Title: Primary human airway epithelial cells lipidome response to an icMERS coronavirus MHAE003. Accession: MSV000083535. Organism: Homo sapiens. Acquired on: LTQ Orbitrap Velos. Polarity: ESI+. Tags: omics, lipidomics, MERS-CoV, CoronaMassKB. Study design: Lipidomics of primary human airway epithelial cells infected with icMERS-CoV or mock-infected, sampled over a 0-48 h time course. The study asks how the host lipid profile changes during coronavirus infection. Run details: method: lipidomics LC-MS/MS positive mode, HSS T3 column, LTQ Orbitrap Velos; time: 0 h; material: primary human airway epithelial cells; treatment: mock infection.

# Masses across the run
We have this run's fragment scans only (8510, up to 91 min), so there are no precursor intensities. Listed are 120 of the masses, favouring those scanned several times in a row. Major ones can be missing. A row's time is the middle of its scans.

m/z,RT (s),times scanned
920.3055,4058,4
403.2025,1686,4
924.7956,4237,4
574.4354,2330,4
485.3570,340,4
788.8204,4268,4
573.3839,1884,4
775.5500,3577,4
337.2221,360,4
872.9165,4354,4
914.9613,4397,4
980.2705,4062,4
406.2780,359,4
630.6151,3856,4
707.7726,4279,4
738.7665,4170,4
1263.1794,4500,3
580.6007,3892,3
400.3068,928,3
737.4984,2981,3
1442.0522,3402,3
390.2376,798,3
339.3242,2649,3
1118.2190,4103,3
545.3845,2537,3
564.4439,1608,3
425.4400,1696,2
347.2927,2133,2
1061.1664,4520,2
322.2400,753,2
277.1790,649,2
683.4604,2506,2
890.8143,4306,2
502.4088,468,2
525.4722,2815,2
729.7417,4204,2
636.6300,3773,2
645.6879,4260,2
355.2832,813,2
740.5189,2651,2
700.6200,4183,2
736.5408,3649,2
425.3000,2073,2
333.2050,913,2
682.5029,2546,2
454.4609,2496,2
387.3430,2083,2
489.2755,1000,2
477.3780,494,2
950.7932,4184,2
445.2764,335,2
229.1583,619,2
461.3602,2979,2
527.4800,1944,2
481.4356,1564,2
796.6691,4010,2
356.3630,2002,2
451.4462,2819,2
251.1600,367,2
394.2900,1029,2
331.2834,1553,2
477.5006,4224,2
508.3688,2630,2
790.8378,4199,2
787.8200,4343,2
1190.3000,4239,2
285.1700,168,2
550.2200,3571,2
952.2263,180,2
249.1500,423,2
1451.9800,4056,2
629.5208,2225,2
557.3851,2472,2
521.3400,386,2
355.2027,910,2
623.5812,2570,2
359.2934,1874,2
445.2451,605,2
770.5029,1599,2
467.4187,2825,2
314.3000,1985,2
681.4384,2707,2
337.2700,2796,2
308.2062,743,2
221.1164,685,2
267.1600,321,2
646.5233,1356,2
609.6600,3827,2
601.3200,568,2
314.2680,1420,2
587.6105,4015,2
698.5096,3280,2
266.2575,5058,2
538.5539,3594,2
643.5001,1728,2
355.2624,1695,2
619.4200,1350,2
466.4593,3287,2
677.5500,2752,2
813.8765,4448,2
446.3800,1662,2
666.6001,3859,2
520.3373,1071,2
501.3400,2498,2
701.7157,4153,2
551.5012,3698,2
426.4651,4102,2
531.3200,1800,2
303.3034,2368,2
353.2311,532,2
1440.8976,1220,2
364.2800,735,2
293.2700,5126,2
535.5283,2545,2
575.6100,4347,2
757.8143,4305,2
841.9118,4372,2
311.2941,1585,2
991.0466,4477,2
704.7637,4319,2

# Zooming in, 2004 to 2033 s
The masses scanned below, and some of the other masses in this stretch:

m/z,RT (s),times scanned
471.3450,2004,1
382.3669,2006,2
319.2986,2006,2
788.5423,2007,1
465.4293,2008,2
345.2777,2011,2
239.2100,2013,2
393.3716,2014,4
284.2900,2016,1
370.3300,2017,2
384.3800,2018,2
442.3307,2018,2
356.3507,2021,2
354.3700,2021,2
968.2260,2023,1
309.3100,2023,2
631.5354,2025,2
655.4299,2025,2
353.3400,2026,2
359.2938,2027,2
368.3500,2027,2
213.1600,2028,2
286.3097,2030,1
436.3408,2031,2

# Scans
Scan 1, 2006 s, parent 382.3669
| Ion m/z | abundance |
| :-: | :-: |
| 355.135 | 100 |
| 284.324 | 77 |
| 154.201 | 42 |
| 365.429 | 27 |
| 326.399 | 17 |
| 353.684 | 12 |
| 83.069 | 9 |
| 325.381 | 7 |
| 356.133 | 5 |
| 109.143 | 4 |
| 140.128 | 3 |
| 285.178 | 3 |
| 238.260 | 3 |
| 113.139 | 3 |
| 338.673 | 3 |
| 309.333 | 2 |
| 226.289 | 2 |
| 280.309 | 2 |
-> Composition C24H48NO2+; not identified further. This scan alone may not settle the call. Some main peaks are unassigned, so the spectrum may be mixed.

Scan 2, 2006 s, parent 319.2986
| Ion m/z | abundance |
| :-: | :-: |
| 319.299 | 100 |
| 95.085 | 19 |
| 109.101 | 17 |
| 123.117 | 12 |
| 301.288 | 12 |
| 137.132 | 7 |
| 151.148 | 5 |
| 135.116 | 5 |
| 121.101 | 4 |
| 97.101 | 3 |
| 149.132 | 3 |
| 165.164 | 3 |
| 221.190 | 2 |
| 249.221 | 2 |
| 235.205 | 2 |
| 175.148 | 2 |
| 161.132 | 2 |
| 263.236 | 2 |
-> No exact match. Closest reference: FA 18:2 ([M+H-H2O]+ 263.2369), shifted by +56.0626 (+C4H8). Ion formula C22H39O+. Reads as C4H8 more (longer chain). The link is tentative.
Annotated peaks: 95.085 C7H11+ | 97.101 C7H13+ | 109.101 C8H13+ | 121.101 C9H13+ (C13H26O lost) | 123.117 C9H15+ (C13H24O lost) | 135.116 C10H15+ (C12H24O lost) | 137.132 C10H17+ (C12H22O lost) | 149.132 C11H17+ (C11H22O lost) | 151.148 C11H19+ (C11H20O lost) | 161.132 C12H17+ (C10H22O lost) | 165.164 C12H21+ (C10H18O lost) | 175.148 C13H19+ (C9H20O lost) | 263.236 C18H31O+ (C4H8 lost) | 301.288 C22H37+ (H2O lost) | 319.299 precursor

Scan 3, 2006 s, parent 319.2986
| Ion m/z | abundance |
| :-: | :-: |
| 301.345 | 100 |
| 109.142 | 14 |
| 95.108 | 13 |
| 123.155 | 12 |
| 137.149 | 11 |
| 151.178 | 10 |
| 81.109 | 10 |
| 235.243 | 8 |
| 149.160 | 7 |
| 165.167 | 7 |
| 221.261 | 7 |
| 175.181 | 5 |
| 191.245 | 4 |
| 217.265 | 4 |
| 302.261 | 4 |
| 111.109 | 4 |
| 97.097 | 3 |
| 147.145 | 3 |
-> Composition C22H39O+; not identified further. This scan alone may not settle the call. Some main peaks are unassigned, so the spectrum may be mixed.

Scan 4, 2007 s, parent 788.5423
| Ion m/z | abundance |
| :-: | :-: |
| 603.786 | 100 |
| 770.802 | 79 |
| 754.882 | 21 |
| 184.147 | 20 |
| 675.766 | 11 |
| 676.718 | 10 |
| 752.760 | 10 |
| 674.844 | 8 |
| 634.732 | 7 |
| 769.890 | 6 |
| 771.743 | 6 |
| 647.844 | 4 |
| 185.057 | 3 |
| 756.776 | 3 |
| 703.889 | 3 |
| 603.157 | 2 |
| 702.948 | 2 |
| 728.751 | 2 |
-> Ion formula probably C42H79NO10P+. Some main peaks are unassigned, so the spectrum may be mixed.

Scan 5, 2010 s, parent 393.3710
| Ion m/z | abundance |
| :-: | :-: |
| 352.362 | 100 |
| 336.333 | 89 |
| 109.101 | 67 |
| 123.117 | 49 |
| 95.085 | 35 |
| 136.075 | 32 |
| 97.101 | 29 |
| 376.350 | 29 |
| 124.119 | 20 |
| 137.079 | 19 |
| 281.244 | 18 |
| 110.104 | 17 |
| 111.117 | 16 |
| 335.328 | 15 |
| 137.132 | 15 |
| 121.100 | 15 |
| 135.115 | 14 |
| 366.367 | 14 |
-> Ion formula probably C26H49O2+.

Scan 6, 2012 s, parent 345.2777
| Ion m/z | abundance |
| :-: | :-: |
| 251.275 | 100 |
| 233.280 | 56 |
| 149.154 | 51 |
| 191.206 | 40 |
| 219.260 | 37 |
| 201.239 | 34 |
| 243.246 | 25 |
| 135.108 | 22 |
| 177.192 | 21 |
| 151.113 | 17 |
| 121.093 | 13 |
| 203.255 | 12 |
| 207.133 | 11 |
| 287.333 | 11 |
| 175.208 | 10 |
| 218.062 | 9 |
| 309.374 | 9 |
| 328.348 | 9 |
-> Ion formula probably C23H37O2+. Some main peaks are unassigned, so the spectrum may be mixed.

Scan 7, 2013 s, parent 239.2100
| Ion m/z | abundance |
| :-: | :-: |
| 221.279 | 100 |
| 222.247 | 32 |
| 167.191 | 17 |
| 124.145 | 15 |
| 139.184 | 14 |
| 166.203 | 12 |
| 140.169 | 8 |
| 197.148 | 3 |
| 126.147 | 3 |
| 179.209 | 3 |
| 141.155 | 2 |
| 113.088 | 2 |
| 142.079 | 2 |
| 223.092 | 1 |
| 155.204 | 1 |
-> Composition C14H27N2O+; not identified further. This scan alone may not settle the call. Some main peaks are unassigned, so the spectrum may be mixed.

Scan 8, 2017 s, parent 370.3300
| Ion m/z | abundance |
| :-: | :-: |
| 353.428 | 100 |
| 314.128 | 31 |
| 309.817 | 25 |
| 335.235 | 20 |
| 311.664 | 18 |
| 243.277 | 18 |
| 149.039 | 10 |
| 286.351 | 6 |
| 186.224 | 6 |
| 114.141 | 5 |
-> Ion formula probably C22H44NO3+. Some main peaks are unassigned, so the spectrum may be mixed.

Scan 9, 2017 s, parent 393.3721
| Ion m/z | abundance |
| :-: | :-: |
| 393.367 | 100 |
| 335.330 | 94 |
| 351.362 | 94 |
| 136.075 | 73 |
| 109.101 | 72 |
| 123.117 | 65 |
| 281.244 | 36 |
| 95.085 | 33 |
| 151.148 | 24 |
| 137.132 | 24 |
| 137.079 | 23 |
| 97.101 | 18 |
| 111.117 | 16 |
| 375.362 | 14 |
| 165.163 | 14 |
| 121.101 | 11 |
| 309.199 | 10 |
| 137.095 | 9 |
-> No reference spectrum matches. Formula: undetermined. Precursor loses H2O to 375.362, C2H2O to 351.362. Small ions: 165.163 C12H21+, 151.148 C11H19+, 137.132 C10H17+, 123.117 C9H15+, 121.101 C9H13+, 111.117 C8H15+, 109.101 C8H13+, 97.101 C7H13+, 95.085 C7H11+.

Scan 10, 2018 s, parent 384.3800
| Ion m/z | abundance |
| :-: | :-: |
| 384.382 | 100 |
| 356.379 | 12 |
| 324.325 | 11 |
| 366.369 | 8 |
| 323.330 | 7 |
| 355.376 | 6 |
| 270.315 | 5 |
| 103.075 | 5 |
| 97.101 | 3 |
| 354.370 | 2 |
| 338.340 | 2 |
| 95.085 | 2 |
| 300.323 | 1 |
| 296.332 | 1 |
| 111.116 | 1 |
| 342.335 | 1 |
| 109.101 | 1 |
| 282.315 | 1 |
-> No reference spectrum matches. Formula: undetermined. Precursor loses H2O to 366.369, CH2O to 354.370, C3H6 to 342.335, C2H6O to 338.340. Small ions: 111.116 C8H15+, 109.101 C8H13+, 97.101 C7H13+, 95.085 C7H11+.

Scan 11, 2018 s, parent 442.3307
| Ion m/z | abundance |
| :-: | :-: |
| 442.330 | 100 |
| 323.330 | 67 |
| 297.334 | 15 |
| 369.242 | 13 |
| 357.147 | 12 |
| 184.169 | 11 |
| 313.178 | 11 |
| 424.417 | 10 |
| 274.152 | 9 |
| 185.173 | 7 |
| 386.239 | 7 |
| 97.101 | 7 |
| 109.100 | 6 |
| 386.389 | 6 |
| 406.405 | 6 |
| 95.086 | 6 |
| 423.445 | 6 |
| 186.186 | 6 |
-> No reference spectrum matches. Candidate ion formulas, none certain: C28H44NO3+ 0.21. Small ions: 109.100 C8H13+, 97.101 C7H13+, 95.086 C7H11+.

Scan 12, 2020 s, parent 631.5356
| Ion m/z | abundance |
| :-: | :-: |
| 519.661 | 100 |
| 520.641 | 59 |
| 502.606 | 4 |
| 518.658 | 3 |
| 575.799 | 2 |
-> Reads as inorganic or metal-containing ion. This scan alone may not settle the call.

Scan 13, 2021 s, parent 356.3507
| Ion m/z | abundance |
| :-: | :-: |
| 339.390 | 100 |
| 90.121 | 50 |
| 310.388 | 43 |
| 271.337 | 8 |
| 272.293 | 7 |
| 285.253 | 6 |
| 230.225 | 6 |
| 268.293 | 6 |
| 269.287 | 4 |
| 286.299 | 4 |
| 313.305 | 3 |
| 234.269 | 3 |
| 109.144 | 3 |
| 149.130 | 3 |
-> Ion formula probably C22H46NO2+. Some main peaks are unassigned, so the spectrum may be mixed.

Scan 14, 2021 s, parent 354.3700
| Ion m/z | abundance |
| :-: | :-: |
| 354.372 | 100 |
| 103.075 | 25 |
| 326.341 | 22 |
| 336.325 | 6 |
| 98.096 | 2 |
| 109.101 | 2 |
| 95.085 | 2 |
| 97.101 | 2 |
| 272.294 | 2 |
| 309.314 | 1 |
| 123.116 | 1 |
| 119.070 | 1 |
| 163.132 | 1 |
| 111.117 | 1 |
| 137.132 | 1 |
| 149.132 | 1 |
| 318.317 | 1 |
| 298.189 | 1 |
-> Ion formula probably C23H48NO+. This scan alone may not settle the call.

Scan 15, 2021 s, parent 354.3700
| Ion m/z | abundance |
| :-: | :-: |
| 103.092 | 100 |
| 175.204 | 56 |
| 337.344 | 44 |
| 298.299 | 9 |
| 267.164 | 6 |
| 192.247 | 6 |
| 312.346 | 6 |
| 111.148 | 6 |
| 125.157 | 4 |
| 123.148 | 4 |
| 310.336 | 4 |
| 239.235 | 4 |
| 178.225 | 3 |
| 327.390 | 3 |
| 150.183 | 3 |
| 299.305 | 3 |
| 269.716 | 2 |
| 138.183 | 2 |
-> Ion formula probably C23H48NO+. This scan alone may not settle the call. Some main peaks are unassigned, so the spectrum may be mixed.

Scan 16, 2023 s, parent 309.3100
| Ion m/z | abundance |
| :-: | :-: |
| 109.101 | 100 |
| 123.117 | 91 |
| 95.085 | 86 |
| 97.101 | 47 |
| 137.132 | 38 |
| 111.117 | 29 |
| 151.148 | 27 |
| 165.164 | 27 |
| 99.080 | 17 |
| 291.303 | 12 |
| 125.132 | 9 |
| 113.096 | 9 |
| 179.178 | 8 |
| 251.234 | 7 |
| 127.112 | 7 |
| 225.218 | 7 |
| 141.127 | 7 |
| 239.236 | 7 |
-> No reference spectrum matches. Formula: undetermined. Small ions: 109.101 C8H13+, 97.101 C7H13+, 95.085 C7H11+.

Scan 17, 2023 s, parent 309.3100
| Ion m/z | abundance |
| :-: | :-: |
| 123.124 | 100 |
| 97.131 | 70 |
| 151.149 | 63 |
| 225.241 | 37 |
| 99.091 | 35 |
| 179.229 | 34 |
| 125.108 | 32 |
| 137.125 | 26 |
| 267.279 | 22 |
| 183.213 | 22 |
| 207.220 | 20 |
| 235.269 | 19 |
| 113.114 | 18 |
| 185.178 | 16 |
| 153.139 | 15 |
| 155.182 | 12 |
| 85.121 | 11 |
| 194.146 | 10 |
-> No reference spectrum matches. Formula: undetermined. Small ions: 99.091 C5H11N2+.

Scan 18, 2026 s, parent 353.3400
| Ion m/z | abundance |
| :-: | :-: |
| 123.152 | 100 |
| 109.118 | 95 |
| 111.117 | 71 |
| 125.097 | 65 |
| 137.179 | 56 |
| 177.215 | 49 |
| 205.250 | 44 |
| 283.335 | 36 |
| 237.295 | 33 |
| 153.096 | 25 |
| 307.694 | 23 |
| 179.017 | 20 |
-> Composition C23H45O2+; not identified further. This scan alone may not settle the call. Some main peaks are unassigned, so the spectrum may be mixed.

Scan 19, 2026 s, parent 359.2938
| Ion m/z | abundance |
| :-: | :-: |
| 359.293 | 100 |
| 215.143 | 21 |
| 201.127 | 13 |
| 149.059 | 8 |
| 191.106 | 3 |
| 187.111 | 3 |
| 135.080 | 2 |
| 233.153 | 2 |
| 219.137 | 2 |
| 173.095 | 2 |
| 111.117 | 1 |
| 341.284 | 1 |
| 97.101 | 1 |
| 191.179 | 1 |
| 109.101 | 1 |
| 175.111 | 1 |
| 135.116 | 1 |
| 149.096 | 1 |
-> Ion formula probably C24H39O2+. This spectrum alone may not be enough to confirm it.
Annotated peaks: 97.101 C7H13+ | 109.101 C8H13+ | 111.117 C8H15+ | 135.080 C9H11O+ | 135.116 C10H15+ | 149.059 C9H9O2+ | 149.096 C10H13O+ | 173.095 C12H13O+ (C12H26O lost) | 175.111 C12H15O+ (C12H24O lost) | 187.111 C13H15O+ (C11H24O lost) | 191.106 C12H15O2+ (C12H24 lost) | 191.179 C14H23+ (C10H16O2 lost) | 201.127 C14H17O+ (C10H22O lost) | 215.143 C15H19O+ (C9H20O lost) | 219.137 C14H19O2+ (C10H20 lost) | 233.153 C15H21O2+ (C9H18 lost) | 341.284 C24H37O+ (H2O lost) | 359.293 precursor

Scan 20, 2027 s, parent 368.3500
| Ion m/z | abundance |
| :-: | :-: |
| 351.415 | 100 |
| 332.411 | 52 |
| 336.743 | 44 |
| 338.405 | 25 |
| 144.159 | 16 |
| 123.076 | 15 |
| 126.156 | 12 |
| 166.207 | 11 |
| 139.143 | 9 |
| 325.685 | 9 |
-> Ion formula probably C23H46NO2+. Some main peaks are unassigned, so the spectrum may be mixed.

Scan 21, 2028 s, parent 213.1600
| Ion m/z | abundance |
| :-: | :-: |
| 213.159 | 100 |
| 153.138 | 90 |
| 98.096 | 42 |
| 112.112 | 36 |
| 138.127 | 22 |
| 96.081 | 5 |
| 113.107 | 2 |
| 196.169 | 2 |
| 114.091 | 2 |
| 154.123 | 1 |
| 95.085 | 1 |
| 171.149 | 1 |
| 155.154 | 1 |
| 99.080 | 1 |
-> Ion C11H21N2O2+, likely [M+H]+ of C11H20N2O2; structure open.
Annotated peaks: 96.081 C6H10N+ (C5H11NO2 lost) | 98.096 C6H12N+ (C5H9NO2 lost) | 112.112 C7H14N+ (C4H7NO2 lost) | 138.127 C9H16N+ (C2H5NO2 lost) | 153.138 C9H17N2+ (C2H4O2 lost) | 213.159 precursor

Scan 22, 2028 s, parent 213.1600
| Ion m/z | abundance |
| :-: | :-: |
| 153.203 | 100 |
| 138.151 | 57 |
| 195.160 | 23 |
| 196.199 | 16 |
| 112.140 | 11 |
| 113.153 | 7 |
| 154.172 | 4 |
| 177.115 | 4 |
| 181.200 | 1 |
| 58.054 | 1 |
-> Composition C11H21N2O2+; not identified further. This scan alone may not settle the call. Some main peaks are unassigned, so the spectrum may be mixed.

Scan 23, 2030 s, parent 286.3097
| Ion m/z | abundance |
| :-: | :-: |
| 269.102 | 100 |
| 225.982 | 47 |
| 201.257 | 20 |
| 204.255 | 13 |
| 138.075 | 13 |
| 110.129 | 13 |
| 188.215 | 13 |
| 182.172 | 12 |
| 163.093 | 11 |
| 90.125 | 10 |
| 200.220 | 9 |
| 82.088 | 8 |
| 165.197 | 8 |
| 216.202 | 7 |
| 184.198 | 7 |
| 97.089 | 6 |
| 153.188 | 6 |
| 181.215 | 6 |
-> Ion formula probably C18H40NO+. This scan alone may not settle the call. Some main peaks are unassigned, so the spectrum may be mixed.

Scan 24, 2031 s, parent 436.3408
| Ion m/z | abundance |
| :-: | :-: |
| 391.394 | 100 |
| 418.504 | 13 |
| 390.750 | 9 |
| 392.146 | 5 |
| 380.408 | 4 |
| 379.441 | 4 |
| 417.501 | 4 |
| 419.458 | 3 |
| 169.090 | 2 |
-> Ion formula probably C26H46NO4+. This scan alone may not settle the call. Some main peaks are unassigned, so the spectrum may be mixed.

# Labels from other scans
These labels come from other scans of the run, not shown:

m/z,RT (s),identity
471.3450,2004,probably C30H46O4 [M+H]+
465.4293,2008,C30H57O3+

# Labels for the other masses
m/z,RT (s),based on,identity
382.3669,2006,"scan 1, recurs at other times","probably C24H48NO2+ (the spectrum may be mixed) (perhaps background, or a peak's tail)"
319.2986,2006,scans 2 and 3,C22H39O+
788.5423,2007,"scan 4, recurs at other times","tentatively C42H79NO10P+ (the spectrum may be mixed) (perhaps background, or a peak's tail)"
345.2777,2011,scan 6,tentatively C23H37O2+ (the spectrum may be mixed)
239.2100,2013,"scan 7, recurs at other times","probably C14H27N2O+ (the spectrum may be mixed) (perhaps background, or a peak's tail)"
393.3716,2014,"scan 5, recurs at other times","tentatively C26H49O2+ (perhaps background, or a peak's tail)"
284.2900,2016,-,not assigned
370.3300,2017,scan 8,tentatively C22H44NO3+ (the spectrum may be mixed)
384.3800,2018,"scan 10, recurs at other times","not assigned (perhaps background, or a peak's tail)"
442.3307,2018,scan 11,not assigned
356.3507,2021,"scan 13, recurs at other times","tentatively C22H46NO2+ (the spectrum may be mixed) (perhaps background, or a peak's tail)"
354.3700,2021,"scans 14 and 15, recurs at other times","tentatively C23H48NO+ (perhaps background, or a peak's tail)"
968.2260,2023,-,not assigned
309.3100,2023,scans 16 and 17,not assigned
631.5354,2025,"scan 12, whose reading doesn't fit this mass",not assigned
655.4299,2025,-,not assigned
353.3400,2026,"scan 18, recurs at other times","probably C23H45O2+ (the spectrum may be mixed) (perhaps background, or a peak's tail)"
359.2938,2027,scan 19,tentatively C24H39O2+
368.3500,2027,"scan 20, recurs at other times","tentatively C23H46NO2+ (the spectrum may be mixed) (perhaps background, or a peak's tail)"
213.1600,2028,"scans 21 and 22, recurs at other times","probably C11H20N2O2 [M+H]+ (perhaps background, or a peak's tail)"
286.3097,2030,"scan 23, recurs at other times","tentatively C18H40NO+ (the spectrum may be mixed) (perhaps background, or a peak's tail)"
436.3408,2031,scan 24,tentatively C26H46NO4+ (the spectrum may be mixed)